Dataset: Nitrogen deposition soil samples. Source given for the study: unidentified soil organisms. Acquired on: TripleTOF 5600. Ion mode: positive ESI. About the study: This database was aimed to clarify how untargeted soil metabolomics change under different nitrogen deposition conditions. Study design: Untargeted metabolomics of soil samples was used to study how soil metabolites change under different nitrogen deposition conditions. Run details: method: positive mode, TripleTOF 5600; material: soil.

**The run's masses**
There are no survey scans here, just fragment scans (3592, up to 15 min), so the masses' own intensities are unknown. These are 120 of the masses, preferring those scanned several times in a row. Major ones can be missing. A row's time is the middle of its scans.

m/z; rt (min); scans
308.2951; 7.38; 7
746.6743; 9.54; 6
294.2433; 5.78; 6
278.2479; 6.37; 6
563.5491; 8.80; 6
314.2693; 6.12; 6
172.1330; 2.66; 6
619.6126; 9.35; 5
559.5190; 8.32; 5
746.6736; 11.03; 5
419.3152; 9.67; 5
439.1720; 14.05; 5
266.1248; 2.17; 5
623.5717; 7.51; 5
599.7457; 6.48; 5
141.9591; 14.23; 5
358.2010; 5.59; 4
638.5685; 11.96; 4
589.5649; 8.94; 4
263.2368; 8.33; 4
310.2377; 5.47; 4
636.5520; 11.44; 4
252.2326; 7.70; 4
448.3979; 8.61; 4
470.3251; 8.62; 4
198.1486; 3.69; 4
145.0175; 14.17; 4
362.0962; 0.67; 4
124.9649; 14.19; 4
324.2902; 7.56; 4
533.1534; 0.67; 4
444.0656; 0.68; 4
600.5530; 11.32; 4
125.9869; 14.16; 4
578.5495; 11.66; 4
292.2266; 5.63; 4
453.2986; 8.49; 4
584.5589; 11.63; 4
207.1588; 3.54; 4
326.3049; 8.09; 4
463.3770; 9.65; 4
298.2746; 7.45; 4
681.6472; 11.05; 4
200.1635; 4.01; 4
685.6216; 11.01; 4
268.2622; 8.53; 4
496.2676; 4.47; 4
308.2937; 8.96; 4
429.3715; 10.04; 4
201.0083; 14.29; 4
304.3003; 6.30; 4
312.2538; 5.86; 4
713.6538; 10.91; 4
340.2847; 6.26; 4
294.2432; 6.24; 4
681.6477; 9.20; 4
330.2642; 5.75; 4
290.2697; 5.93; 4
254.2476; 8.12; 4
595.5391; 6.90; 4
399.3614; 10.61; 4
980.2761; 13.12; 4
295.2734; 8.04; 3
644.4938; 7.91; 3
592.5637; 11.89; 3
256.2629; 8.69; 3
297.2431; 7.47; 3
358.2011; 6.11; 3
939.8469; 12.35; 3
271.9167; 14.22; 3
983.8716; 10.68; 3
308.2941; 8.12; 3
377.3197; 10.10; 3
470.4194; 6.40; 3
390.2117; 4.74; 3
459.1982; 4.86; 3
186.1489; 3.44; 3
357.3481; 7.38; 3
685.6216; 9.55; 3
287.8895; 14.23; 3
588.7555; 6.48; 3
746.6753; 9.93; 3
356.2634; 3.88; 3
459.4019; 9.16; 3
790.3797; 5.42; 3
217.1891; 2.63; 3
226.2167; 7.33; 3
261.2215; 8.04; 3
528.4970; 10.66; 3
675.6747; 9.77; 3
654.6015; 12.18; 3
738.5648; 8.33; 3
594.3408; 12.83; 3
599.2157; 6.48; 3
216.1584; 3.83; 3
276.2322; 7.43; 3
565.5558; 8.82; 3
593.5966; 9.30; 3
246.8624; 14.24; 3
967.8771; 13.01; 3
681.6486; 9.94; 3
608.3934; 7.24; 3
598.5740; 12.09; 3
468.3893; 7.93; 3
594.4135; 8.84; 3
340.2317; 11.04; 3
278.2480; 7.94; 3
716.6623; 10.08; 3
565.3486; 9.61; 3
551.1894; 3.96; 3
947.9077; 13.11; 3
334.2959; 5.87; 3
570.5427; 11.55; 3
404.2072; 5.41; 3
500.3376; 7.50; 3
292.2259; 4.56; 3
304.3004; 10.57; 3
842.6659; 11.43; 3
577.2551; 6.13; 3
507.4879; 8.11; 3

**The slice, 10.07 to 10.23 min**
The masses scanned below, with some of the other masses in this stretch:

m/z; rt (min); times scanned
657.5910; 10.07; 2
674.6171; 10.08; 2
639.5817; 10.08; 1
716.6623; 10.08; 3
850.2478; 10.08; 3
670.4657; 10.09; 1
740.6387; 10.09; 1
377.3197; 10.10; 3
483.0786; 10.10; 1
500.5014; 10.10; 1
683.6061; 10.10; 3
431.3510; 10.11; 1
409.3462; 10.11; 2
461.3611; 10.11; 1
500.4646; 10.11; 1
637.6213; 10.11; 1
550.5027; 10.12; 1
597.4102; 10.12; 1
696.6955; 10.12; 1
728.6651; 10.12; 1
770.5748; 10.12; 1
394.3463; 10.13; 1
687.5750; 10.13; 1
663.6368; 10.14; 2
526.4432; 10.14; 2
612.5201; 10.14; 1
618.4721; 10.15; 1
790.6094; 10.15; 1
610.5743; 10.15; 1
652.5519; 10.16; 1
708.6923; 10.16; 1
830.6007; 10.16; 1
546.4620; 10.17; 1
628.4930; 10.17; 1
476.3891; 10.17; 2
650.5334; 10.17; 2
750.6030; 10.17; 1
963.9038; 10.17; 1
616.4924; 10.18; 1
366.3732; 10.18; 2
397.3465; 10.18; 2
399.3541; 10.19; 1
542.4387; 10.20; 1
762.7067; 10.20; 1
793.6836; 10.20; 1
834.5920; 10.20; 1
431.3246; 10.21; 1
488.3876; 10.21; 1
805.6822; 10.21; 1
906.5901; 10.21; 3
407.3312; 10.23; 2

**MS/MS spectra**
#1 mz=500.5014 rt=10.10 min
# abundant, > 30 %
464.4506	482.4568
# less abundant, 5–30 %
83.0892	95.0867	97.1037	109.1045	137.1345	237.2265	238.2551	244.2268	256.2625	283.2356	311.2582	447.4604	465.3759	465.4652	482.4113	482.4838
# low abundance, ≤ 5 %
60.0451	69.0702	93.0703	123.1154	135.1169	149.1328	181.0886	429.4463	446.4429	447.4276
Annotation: The ion is C31H66NO3+. This scan alone may not settle the call. Much of the strong signal is not assigned to this ion.

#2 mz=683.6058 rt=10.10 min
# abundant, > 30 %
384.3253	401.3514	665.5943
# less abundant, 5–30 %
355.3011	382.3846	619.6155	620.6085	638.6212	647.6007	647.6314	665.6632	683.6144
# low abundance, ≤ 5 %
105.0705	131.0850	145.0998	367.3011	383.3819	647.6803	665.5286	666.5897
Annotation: Formula candidates: C42H84O4P+ 0.09. Mass differences fit H2O to 665.5943, HCl to 647.6314.

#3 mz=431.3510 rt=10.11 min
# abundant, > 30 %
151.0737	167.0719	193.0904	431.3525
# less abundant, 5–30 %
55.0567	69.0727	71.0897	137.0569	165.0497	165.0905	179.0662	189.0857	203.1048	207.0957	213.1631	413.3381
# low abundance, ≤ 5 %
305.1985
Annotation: Ion formula probably C28H47O3+. This scan alone may not settle the call.

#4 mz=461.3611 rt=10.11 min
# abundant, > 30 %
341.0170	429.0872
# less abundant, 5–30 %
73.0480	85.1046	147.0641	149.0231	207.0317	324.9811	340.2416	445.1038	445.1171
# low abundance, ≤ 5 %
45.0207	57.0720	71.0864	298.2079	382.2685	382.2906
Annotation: Likely siloxane background ion. Confidence 0.95.

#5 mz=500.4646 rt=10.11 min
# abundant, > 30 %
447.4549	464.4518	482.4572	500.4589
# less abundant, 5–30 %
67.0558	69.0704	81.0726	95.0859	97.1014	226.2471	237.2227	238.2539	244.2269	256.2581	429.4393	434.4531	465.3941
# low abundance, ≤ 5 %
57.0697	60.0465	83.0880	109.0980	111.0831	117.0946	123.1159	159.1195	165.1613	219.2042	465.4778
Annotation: C30H62NO4+; most likely C30H61NO4 as [M+H]+. No structure assigned. Confidence 0.89. Class: Sphingolipids. This scan alone may not settle the call.
Annotated peaks:
482.4572 C30H60NO3+
244.2269 C14H30NO2+
238.2539 C16H32N+
237.2227 C16H29O+
97.1014 C7H13+
95.0859 C7H11+
69.0704 C5H9+
57.0697 C4H9+

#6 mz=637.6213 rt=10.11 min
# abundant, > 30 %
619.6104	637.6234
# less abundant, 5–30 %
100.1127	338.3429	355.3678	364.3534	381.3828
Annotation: C40H81N2O3+; most likely C40H80N2O3 as [M+H]+. No structure assigned. Confidence 0.99. Class: Fatty Acyls.
Candidates for C40H80N2O3 [M+H]+, with the chance of each:
CCCCCCCCCCCCCCCC(=O)NCCCCCCNC(=O)CCCCCCCCCCC(O)CCCCCC (in silico): 6%
CCCCCCCCCCCCCCCC(=O)NCCCCCCNC(=O)CC(O)CCCCCCCCCCCCCCC (in silico): 4%
none of these: 90%
Annotated peaks:
637.6234 C40H81N2O3+ (precursor)
619.6104 C40H79N2O2+
381.3828 C24H49N2O+
355.3678 C22H47N2O+
338.3429 C22H44NO+
100.1127 C6H14N+

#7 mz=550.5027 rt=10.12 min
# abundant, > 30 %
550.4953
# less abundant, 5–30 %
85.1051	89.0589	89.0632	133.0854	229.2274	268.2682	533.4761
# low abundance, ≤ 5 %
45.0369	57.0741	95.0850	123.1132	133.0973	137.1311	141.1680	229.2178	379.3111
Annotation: Mass differences fit NH3 to 533.4761. Low-mass fragments fit 89.0589 C4H9O2+.

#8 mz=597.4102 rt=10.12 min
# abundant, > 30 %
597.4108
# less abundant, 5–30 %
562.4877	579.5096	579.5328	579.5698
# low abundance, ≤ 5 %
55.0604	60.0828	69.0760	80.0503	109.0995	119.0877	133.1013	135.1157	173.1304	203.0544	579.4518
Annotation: Ion formula probably C35H58NaO6+. Another ion of the same compound would help confirm this.

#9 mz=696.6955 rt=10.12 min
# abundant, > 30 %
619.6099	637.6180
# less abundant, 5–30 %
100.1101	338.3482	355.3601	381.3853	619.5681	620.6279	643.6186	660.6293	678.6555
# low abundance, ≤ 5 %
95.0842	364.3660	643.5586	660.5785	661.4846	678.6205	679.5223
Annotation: Likely inorganic or metal-containing ion. Confidence 0.80.

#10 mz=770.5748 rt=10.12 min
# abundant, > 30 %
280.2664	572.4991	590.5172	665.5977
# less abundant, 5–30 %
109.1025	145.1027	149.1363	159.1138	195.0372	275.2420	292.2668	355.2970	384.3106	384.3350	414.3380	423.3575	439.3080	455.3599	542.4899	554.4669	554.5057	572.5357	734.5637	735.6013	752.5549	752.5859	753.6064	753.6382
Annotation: Mass differences fit C6H12O6 to 590.5172. Low-mass fragments fit 109.1025 C8H13+.

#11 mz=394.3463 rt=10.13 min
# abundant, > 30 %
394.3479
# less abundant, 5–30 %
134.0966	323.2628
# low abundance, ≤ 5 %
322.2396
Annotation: [M+H]+ of C28H43N; best candidate, uncertain: DODPA, CC(C)(C)CC(C)(C)c1ccc(Nc2ccc(C(C)(C)CC(C)(C)C)cc2)cc1. Confidence 0.52. Class: Benzene and substituted derivatives.
Candidates for C28H43N [M+H]+, with the chance of each:
DODPA, CC(C)(C)CC(C)(C)c1ccc(Nc2ccc(C(C)(C)CC(C)(C)C)cc2)cc1: 52%
none of these: 48%
Annotated peaks:
394.3479 C28H44N+ (precursor)
134.0966 C9H12N+

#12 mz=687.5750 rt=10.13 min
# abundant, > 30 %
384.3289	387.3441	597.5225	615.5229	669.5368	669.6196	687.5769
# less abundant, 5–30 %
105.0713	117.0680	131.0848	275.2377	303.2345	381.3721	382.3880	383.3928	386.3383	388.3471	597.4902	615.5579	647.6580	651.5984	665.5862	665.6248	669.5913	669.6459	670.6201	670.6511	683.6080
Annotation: Mass differences fit HCl to 651.5984.

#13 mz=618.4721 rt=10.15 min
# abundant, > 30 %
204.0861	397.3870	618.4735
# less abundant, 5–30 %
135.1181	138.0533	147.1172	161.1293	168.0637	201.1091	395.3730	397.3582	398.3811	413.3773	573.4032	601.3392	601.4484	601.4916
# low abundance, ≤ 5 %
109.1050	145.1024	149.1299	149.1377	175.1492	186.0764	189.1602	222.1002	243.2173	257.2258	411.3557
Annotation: The ion is C37H64NO6+. Confidence 0.95. Class: Steroids and steroid derivatives. This scan alone may not settle the call.
Annotated peaks:
618.4735 C37H64NO6+ (precursor)
601.4484 C37H61O6+
413.3773 C29H49O+
398.3811 C28H48N+
204.0861 C8H14NO5+
175.1492 C13H19+
147.1172 C11H15+
135.1181 C10H15+

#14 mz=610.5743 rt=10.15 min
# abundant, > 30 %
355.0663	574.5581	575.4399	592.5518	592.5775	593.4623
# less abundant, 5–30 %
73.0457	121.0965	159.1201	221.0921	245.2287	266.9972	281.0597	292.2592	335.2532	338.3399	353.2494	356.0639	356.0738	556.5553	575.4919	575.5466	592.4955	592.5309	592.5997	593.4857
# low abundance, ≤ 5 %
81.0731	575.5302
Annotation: Ion formula probably C38H76NO4+. Much of the strong signal is not assigned to this ion.

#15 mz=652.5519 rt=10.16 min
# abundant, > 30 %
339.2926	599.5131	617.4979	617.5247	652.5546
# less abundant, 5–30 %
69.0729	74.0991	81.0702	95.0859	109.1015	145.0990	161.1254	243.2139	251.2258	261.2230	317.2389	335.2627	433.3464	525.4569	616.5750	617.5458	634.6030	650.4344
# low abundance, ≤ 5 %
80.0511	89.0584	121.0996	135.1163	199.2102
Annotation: The ion is C39H74NO6+. This scan alone may not settle the call.

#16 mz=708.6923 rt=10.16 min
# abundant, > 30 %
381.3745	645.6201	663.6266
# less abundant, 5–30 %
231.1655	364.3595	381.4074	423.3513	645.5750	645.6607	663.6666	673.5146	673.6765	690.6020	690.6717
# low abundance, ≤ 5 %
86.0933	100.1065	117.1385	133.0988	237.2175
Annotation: Formula candidates: C45H90NO4+ 0.38.

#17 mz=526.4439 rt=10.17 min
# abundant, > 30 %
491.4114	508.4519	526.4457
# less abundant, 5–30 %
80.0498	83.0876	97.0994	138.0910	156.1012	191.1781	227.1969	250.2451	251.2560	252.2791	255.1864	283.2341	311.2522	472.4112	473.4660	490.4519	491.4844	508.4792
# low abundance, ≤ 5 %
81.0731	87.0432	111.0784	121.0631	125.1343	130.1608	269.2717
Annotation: The ion is C31H60NO5+. This scan alone may not settle the call.

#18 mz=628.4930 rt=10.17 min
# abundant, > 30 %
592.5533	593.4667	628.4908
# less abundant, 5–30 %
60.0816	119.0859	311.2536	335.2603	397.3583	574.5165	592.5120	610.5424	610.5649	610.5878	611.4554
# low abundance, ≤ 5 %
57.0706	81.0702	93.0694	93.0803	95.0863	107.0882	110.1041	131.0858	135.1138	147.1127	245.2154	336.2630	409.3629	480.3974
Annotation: Ion formula probably C39H66NO5+. Much of the strong signal is not assigned to this ion.

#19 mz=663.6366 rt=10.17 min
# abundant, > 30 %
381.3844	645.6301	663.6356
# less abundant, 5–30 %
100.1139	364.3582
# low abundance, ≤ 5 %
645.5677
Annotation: C42H83N2O3+; most likely C42H82N2O3 as [M+H]+. No structure assigned. Confidence 0.76. Class: Fatty Acyls.
Candidates, with the chance of each:
CCCCCCC(O)CCCCCCCCCCC(=O)NCCCCCCNC(=O)CCCCCCCCCCC(O)CCCCCC as [M+H-H2O]+: 6%
CCCCCCCCC=CCCCCCCCC(=O)NCCCCCCNC(=O)CCCCCCCCCCC(O)CCCCCC as [M+H]+ (in silico): 6%
none of these: 88%
Annotated peaks:
663.6356 C42H83N2O3+ (precursor)
645.6301 C42H81N2O2+
381.3844 C24H49N2O+
364.3582 C24H46NO+

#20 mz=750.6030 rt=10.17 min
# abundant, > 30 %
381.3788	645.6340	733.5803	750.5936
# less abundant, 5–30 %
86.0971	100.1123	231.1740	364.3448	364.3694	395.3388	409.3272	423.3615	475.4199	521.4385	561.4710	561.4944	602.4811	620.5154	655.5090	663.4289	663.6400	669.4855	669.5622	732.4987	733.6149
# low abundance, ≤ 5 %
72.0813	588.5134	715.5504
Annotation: Mass differences fit NH3 to 733.5803. Low-mass fragments fit 100.1123 C6H14N+, 86.0971 C5H12N+.

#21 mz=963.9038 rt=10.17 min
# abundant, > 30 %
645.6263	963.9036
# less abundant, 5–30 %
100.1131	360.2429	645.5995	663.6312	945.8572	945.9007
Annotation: Ion formula probably C60H119N2O6+. Another ion of the same compound would help confirm this. Confidence 0.51.
Annotated peaks:
963.9036 C60H119N2O6+ (precursor)
945.9007 C60H117N2O5+
663.6312 C43H83O4+
645.6263 C42H81N2O2+
645.5995 C39H81O6+
100.1131 C6H14N+

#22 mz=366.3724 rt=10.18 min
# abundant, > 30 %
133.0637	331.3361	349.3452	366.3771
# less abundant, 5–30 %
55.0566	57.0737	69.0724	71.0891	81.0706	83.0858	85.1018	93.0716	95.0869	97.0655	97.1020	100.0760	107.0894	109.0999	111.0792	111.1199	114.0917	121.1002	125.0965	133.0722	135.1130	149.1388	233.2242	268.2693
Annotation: Formula candidates: C24H48NO+ 0.82. If right, neutral C24H47NO, [M+H]+. If C24H48NO+: fragment formulas: 349.3452 C24H45O+, 331.3361 C24H43+, 125.0965 C8H13O+, 121.1002 C9H13+, 114.0917 C6H12NO+, 111.0792 C7H11O+, 109.0999 C8H13+, 100.0760 C5H10NO+, 97.1020 C7H13+, 97.0655 C6H9O+, 95.0869 C7H11+, 85.1018 C6H13+, 83.0858 C6H11+, 81.0706 C6H9+. Mass differences fit NH3 to 349.3452, H2O + NH3 to 331.3361.

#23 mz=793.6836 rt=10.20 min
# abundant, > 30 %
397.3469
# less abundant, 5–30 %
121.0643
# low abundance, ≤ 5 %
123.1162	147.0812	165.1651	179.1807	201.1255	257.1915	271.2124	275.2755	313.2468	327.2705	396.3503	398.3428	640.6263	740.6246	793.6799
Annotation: The ion is C56H89O2+. Confidence 0.96.
Annotated peaks:
793.6799 C56H89O2+ (precursor)
397.3469 C28H45O+
121.0643 C8H9O+

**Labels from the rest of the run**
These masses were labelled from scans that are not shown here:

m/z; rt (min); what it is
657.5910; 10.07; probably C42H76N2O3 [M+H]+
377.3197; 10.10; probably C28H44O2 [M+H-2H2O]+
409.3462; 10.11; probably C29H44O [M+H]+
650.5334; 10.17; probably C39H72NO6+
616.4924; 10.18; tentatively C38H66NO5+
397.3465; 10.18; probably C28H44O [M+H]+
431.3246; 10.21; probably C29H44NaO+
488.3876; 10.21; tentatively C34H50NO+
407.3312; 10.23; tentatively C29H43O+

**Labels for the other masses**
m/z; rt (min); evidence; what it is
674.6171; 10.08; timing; probably [M+NH4]+ of the molecule that gives 657.5910 (C42H76N2O3)
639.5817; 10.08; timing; probably [M+H-H2O]+ of the molecule that gives 657.5910 (C42H76N2O3)
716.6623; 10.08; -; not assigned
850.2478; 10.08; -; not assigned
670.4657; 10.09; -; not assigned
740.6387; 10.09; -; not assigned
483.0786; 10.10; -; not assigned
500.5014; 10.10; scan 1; probably C31H66NO3+ (the spectrum may be mixed)
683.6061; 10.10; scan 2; not assigned
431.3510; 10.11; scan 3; tentatively C28H47O3+
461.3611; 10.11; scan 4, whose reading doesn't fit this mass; not assigned
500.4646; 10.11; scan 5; probably C30H61NO4 [M+H]+
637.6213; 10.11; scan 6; probably C40H80N2O3 [M+H]+
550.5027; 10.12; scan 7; not assigned
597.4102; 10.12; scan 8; tentatively C35H58NaO6+
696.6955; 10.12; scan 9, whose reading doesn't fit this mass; not assigned
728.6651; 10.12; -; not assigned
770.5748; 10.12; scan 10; not assigned
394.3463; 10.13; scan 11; tentatively DODPA, C28H43N [M+H]+, usually a lab contaminant
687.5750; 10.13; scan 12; not assigned
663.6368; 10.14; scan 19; probably C42H82N2O3 [M+H]+
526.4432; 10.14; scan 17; probably C31H60NO5+
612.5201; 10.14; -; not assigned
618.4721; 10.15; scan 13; probably C37H64NO6+
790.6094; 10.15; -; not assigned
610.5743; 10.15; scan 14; tentatively C38H76NO4+ (the spectrum may be mixed)
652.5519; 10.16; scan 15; probably C39H74NO6+
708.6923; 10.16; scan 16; not assigned
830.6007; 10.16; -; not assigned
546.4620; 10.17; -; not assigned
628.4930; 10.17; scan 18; tentatively C39H66NO5+ (the spectrum may be mixed)
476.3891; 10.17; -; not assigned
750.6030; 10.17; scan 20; not assigned
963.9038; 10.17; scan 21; tentatively C60H119N2O6+
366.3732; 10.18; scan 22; not assigned
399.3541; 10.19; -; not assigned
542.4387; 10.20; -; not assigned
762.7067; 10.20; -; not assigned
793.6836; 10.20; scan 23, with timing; probably [2M+H]+ of the molecule that gives 397.3465 (C28H44O)
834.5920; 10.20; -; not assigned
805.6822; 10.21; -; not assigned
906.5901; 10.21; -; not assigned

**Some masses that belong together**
- At 10.07 min, 3 masses probably come from one molecule, C42H76N2O3: 657.5910 [M+H]+, 674.6171 [M+NH4]+ and 639.5817 [M+H-H2O]+.
- At 10.18 min, 2 masses probably come from one molecule, C28H44O: 397.3465 [M+H]+ and 793.6836 [2M+H]+.